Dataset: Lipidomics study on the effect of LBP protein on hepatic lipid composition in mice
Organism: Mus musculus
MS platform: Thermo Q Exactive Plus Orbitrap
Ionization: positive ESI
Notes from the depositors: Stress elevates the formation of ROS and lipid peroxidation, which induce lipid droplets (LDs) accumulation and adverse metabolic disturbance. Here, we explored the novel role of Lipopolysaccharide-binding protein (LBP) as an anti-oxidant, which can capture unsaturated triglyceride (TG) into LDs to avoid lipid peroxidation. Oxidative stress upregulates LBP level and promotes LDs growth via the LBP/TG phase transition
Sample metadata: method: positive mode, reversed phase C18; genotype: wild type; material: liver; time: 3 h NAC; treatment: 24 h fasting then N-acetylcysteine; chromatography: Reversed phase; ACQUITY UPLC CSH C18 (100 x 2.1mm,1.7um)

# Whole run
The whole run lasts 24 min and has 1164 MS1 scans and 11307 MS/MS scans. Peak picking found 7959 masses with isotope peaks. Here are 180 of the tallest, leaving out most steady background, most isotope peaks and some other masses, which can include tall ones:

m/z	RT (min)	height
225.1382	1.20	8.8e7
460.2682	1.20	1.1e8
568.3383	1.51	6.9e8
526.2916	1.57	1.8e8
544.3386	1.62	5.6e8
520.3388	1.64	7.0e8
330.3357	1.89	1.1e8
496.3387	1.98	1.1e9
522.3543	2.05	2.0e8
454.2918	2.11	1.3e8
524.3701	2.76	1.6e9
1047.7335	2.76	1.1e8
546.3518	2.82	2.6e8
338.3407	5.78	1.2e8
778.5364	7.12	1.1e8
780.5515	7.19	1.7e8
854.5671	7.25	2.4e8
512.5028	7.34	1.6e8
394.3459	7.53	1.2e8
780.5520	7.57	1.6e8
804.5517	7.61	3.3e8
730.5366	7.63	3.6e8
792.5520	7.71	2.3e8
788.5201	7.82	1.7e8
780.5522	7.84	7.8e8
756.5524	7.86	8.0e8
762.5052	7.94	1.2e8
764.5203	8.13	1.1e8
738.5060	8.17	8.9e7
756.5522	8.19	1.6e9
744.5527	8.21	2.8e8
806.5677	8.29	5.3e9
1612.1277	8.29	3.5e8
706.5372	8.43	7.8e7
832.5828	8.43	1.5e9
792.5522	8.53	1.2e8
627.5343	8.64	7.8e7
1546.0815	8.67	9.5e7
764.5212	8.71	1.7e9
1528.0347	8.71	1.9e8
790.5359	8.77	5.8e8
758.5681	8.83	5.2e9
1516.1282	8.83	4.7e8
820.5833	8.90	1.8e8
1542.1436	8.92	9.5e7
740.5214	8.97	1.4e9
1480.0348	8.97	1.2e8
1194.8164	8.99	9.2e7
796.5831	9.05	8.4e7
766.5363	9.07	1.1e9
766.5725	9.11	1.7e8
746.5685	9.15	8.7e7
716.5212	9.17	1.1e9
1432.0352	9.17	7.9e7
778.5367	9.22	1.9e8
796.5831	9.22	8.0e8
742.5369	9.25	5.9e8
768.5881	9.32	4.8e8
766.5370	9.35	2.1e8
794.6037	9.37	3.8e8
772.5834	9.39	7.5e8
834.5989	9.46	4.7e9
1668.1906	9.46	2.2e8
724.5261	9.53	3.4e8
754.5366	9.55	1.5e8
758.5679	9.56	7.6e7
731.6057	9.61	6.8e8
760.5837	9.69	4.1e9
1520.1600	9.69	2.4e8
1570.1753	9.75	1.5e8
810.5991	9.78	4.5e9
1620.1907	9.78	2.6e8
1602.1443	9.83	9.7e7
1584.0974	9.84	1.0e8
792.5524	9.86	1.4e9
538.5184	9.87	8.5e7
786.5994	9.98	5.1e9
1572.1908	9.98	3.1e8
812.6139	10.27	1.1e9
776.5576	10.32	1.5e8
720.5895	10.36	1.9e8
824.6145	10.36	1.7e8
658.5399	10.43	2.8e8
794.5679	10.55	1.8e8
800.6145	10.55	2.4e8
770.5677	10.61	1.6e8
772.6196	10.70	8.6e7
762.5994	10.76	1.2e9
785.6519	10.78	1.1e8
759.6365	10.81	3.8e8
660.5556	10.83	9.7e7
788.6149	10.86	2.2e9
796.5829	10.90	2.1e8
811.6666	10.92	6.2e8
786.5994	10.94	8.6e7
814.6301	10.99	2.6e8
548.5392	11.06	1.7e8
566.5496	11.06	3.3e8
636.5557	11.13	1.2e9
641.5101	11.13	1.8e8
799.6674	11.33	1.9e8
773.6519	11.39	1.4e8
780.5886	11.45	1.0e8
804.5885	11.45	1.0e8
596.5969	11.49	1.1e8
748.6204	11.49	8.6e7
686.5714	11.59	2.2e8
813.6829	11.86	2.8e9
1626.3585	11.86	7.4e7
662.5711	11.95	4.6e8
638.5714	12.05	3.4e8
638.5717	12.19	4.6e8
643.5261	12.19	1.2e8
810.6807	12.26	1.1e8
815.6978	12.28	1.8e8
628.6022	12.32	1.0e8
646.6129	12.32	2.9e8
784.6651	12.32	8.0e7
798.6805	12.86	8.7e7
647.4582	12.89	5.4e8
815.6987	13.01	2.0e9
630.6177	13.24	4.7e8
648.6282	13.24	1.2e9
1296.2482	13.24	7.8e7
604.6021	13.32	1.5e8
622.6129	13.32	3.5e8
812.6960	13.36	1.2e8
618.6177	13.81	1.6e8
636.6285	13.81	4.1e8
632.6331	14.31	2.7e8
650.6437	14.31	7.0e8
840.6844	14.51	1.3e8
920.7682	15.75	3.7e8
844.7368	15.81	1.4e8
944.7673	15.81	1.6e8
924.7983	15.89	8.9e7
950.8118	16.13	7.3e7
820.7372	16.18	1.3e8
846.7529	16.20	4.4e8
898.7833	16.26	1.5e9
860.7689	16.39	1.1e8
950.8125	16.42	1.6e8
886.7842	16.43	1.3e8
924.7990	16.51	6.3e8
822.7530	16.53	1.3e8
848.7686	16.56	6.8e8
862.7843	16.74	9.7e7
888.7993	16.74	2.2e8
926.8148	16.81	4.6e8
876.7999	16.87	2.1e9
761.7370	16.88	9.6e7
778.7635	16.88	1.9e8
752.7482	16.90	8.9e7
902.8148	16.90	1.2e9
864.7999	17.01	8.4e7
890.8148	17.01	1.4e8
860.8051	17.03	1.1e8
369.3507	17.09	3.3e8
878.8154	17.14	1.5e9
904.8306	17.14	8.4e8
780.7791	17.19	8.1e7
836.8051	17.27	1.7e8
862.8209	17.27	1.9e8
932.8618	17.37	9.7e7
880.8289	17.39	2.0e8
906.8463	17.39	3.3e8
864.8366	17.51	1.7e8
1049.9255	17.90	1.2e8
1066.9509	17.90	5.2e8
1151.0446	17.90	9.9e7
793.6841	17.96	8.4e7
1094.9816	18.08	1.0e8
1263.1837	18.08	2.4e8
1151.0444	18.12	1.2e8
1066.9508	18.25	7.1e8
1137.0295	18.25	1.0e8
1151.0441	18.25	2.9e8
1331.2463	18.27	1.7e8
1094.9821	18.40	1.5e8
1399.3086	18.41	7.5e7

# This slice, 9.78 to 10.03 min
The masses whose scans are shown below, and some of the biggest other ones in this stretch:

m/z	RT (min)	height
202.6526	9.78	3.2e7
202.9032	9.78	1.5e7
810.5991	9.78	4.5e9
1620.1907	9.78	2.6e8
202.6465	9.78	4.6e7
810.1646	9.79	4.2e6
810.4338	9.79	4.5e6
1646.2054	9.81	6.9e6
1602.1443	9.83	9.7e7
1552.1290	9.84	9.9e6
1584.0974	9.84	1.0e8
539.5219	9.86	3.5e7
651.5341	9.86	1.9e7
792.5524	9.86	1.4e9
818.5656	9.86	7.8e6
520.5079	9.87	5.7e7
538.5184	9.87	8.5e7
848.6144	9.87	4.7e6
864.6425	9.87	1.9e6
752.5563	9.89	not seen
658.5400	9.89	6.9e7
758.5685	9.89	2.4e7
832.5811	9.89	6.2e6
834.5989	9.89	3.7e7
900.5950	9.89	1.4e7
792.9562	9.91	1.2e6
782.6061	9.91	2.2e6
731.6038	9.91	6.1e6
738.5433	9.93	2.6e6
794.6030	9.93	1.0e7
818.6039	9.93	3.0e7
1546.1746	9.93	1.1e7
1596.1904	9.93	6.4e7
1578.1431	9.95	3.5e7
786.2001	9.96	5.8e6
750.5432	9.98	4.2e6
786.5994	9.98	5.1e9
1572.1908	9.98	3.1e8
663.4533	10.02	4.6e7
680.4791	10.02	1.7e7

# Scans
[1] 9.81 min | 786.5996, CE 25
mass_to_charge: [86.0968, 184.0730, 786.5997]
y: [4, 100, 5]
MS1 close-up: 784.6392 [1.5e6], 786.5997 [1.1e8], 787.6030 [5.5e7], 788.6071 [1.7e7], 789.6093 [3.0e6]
Ion formula C44H85NO8P+; adduct and structure open.
Peak formulas, by exact mass: 786.5997: precursor; 184.0730: C5H15NO4P+

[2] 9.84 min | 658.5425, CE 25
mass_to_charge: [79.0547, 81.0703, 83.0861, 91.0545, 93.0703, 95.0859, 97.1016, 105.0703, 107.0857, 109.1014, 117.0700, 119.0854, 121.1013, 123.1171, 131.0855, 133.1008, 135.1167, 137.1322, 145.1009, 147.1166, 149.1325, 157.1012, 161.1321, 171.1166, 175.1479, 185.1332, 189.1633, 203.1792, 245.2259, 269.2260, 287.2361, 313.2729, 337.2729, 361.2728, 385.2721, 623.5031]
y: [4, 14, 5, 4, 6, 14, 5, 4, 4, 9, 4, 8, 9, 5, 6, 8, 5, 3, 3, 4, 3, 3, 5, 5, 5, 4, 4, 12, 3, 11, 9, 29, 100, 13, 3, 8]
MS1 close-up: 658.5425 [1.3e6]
Level 3: DG 18:2_20:4 | C41H68O5 | [M+NH4]+.
Peak formulas, by exact mass: 623.5031: C41H67O4+ loss of H2O + NH3; 361.2728: C23H37O3+; 337.2729: C21H37O3+; 313.2729: C19H37O3+; 287.2361: C20H31O+; 269.2260: C20H29+; 203.1792: C15H23+; 185.1332: C14H17+; 175.1479: C13H19+; 171.1166: C13H15+; 161.1321: C12H17+; 135.1167: C10H15+; 133.1008: C10H13+; 131.0855: C10H11+; 123.1171: C9H15+; 121.1013: C9H13+; 119.0854: C9H11+; 109.1014: C8H13+; 107.0857: C8H11+; 105.0703: C8H9+; 97.1016: C7H13+; 95.0859: C7H11+; 93.0703: C7H9+; 91.0545: C7H7+; 83.0861: C6H11+; 81.0703: C6H9+; 79.0547: C6H7+

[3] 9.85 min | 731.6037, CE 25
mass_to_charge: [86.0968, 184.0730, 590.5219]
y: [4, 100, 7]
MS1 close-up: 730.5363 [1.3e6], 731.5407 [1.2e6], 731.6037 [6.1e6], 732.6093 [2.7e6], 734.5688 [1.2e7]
Ion formula C41H84N2O6P+; adduct and structure open. Likely class: Sphingolipids.
Peak formulas, by exact mass: 184.0730: C5H15NO4P+; 86.0968: C5H12N+

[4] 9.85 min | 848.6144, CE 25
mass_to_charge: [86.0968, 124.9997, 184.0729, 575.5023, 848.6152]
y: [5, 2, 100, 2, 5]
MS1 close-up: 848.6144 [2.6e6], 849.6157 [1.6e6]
C49H87NO8P+; most likely C49H86NO8P as [M+H]+. No structure assigned.
Peak formulas, by exact mass: 848.6152: precursor; 184.0729: C5H15NO4P+; 86.0968: C5H12N+

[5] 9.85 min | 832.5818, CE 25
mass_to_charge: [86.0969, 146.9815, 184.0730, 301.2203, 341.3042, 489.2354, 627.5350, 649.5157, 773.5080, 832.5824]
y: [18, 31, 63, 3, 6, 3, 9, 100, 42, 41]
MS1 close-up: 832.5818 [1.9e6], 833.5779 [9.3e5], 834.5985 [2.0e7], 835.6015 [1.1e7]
C46H84NNaO8P+; most likely C46H84NO8P as [M+Na]+. No structure assigned.
Peak formulas, by exact mass: 832.5824: precursor; 773.5080: C43H75NaO8P+ loss of C3H9N; 341.3042: C21H41O3+; 146.9815: C2H5NaO4P+; 86.0969: C5H12N+

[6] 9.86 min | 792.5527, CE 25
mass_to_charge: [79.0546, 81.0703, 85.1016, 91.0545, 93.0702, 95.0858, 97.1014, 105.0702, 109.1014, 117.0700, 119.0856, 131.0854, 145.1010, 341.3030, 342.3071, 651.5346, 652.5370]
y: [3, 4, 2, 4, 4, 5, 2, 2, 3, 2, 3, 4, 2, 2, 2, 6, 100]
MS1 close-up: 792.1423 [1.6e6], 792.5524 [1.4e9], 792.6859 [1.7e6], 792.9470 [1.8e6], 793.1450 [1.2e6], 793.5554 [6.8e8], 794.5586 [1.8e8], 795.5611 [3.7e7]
Ion formula C45H79NO8P+; adduct and structure open.
Peak formulas, by exact mass: 95.0858: C7H11+; 81.0703: C6H9+

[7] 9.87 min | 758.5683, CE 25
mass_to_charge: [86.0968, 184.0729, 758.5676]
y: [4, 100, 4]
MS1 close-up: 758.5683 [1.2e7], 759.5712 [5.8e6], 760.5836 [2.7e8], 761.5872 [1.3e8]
[M+H]+ of PC 34:2, C42H80NO8P.
Peak formulas, by exact mass: 758.5676: precursor; 184.0729: C5H15NO4P+

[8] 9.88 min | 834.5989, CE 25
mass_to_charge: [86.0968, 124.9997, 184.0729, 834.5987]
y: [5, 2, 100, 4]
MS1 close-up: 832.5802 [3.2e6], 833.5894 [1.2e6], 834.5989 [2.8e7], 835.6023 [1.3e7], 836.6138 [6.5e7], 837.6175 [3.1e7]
C48H85NO8P+; most likely C48H84NO8P as [M+H]+. No structure assigned. Likely class: Glycerophospholipids.
Peak formulas, by exact mass: 834.5987: precursor; 184.0729: C5H15NO4P+; 86.0968: C5H12N+

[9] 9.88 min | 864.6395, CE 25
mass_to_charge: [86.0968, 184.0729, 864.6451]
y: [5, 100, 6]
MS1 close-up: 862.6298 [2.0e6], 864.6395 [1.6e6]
Tentatively the lipid PC 42:6 (C50H88NO8P, [M+H]+). The selected precursor is its M+2 isotope peak.

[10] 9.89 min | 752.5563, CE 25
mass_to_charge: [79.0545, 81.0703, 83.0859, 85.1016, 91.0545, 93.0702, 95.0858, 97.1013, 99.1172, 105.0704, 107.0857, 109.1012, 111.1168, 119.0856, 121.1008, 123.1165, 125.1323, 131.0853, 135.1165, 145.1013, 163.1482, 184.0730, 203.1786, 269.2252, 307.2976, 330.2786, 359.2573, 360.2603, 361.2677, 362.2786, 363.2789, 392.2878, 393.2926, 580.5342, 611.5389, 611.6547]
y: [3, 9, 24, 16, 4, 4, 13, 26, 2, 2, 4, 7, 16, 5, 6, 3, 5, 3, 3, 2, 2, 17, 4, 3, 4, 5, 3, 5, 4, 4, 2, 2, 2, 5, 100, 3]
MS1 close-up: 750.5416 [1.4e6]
Ion formula C43H79NO7P+; adduct and structure open. Likely class: Glycerophospholipids.
Peak formulas, by exact mass: 611.5389: C41H71O3+; 330.2786: C22H36NO+; 184.0730: C5H15NO4P+; 125.1323: C9H17+; 121.1008: C9H13+; 119.0856: C9H11+; 111.1168: C8H15+; 109.1012: C8H13+; 107.0857: C8H11+; 97.1013: C7H13+; 95.0858: C7H11+; 85.1016: C6H13+; 83.0859: C6H11+; 81.0703: C6H9+

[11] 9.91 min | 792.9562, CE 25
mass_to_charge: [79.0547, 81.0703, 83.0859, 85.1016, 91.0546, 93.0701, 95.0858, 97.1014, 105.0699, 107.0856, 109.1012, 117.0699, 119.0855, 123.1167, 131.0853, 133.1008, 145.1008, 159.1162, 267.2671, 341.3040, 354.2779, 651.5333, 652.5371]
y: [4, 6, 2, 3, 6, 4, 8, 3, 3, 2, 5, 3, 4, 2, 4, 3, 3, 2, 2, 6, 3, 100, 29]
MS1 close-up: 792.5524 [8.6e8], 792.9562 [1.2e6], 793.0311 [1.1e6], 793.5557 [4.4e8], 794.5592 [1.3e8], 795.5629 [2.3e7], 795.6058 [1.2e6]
Small ions: 95.0858 C7H11+, 91.0546 C7H7+, 81.0703 C6H9+. The spectrum may be mixed.

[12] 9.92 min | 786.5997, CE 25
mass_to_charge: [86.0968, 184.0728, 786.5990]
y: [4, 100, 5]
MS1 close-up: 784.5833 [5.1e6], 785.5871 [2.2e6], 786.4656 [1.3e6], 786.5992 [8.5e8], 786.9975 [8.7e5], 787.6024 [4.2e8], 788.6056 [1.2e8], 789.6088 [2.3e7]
Ion formula C44H85NO8P+; adduct and structure open.
Peak formulas, by exact mass: 786.5990: precursor; 184.0728: C5H15NO4P+

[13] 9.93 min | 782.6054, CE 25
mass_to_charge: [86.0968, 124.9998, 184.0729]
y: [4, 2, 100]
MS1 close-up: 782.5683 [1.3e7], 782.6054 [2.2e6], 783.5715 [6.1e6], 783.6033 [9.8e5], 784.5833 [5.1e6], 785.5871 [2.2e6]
Best ion formula, uncertain: C45H85NO7P+. The spectrum may be mixed.
Peak formulas, by exact mass: 184.0729: C5H15NO4P+

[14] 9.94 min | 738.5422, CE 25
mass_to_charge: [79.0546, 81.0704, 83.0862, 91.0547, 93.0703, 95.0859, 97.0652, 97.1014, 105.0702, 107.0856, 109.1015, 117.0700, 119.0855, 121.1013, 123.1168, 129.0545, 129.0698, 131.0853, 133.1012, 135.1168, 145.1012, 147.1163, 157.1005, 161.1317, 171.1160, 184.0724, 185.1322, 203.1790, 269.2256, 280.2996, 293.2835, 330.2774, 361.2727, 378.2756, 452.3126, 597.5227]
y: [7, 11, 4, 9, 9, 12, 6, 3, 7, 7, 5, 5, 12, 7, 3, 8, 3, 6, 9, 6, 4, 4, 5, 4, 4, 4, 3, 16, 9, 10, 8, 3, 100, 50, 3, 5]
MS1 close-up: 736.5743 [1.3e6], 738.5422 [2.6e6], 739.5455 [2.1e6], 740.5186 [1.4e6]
Ion formula C42H77NO7P+; adduct and structure open.
Peak formulas, by exact mass: 597.5227: C40H69O3+; 378.2756: C23H38O4+•; 361.2727: C23H37O3+; 293.2835: C20H37O+; 280.2996: C19H38N+; 269.2256: C20H29+; 203.1790: C15H23+; 135.1168: C10H15+; 133.1012: C10H13+; 131.0853: C10H11+; 129.0545: C6H9O3+; 121.1013: C9H13+; 119.0855: C9H11+; 117.0700: C9H9+; 109.1015: C8H13+; 107.0856: C8H11+; 105.0702: C8H9+; 97.0652: C6H9O+; 95.0859: C7H11+; 93.0703: C7H9+; 91.0547: C7H7+; 83.0862: C6H11+; 81.0704: C6H9+; 79.0546: C6H7+

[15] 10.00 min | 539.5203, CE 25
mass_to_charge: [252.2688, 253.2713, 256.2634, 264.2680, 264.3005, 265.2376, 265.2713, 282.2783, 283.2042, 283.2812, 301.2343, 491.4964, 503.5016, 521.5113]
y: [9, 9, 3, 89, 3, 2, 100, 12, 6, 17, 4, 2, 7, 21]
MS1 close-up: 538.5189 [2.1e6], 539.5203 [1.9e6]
Ion formula C34H68NO3+; adduct and structure open. The selected precursor is its M+1 isotope peak.

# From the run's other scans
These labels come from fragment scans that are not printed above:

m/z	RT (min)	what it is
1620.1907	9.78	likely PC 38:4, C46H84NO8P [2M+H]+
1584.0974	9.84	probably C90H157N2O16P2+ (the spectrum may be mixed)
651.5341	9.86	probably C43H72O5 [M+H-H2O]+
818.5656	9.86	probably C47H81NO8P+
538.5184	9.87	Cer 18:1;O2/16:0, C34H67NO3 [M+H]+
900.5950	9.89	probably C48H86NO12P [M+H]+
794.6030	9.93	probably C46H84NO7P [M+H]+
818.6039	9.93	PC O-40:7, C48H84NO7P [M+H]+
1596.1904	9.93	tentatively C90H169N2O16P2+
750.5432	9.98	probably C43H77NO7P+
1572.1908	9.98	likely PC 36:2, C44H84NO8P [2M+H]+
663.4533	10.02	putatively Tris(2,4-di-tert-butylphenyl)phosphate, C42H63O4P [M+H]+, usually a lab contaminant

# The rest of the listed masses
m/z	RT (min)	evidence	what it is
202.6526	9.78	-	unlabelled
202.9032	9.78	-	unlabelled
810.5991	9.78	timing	probably [M+H]+ of the molecule that gives 1620.1907 (likely PC 38:4)
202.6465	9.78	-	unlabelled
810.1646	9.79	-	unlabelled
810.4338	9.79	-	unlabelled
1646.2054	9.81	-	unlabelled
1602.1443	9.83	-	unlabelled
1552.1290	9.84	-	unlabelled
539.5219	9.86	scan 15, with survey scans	probably an isotope peak of 538.5184
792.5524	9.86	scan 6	C45H79NO8P+
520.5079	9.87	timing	probably [M+H-H2O]+ of the molecule that gives 538.5184 (Cer 18:1;O2/16:0)
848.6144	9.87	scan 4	probably C49H86NO8P [M+H]+
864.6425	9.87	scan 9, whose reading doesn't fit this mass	unlabelled
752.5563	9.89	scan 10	C43H79NO7P+ (not in the survey scan, so doubtful)
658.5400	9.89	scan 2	DG 18:2_20:4, C41H68O5 [M+NH4]+
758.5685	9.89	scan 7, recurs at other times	PC 34:2, C42H80NO8P [M+H]+ (perhaps background, or a peak's tail)
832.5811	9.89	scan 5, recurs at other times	probably C46H84NO8P [M+Na]+ (perhaps background, or a peak's tail)
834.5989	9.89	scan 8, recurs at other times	probably C48H84NO8P [M+H]+ (perhaps background, or a peak's tail)
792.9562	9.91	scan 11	unlabelled
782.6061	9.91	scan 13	tentatively C45H85NO7P+ (the spectrum may be mixed)
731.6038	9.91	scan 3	C41H84N2O6P+
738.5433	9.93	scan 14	C42H77NO7P+
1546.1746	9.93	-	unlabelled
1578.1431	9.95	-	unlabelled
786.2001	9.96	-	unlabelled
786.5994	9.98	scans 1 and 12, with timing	probably [M+H]+ of the molecule that gives 1572.1908 (likely PC 36:2)
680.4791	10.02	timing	probably [M+NH4]+ of the molecule that gives 663.4533 (putatively Tris(2,4-di-tert-butylphenyl)phosphate), usually a lab contaminant

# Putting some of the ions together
- At 9.78 min, 2 masses probably come from one molecule, likely PC 38:4 (C46H84NO8P): 1620.1907 [2M+H]+ and 810.5991 [M+H]+.
- At 9.87 min, 2 masses probably come from one molecule, Cer 18:1;O2/16:0 (C34H67NO3): 538.5184 [M+H]+ and 520.5079 [M+H-H2O]+.
- At 9.98 min, 2 masses probably come from one molecule, likely PC 36:2 (C44H84NO8P): 1572.1908 [2M+H]+ and 786.5994 [M+H]+.
- At 10.02 min, 2 masses probably come from one molecule, putatively Tris(2,4-di-tert-butylphenyl)phosphate (C42H63O4P), usually a lab contaminant: 663.4533 [M+H]+ and 680.4791 [M+NH4]+.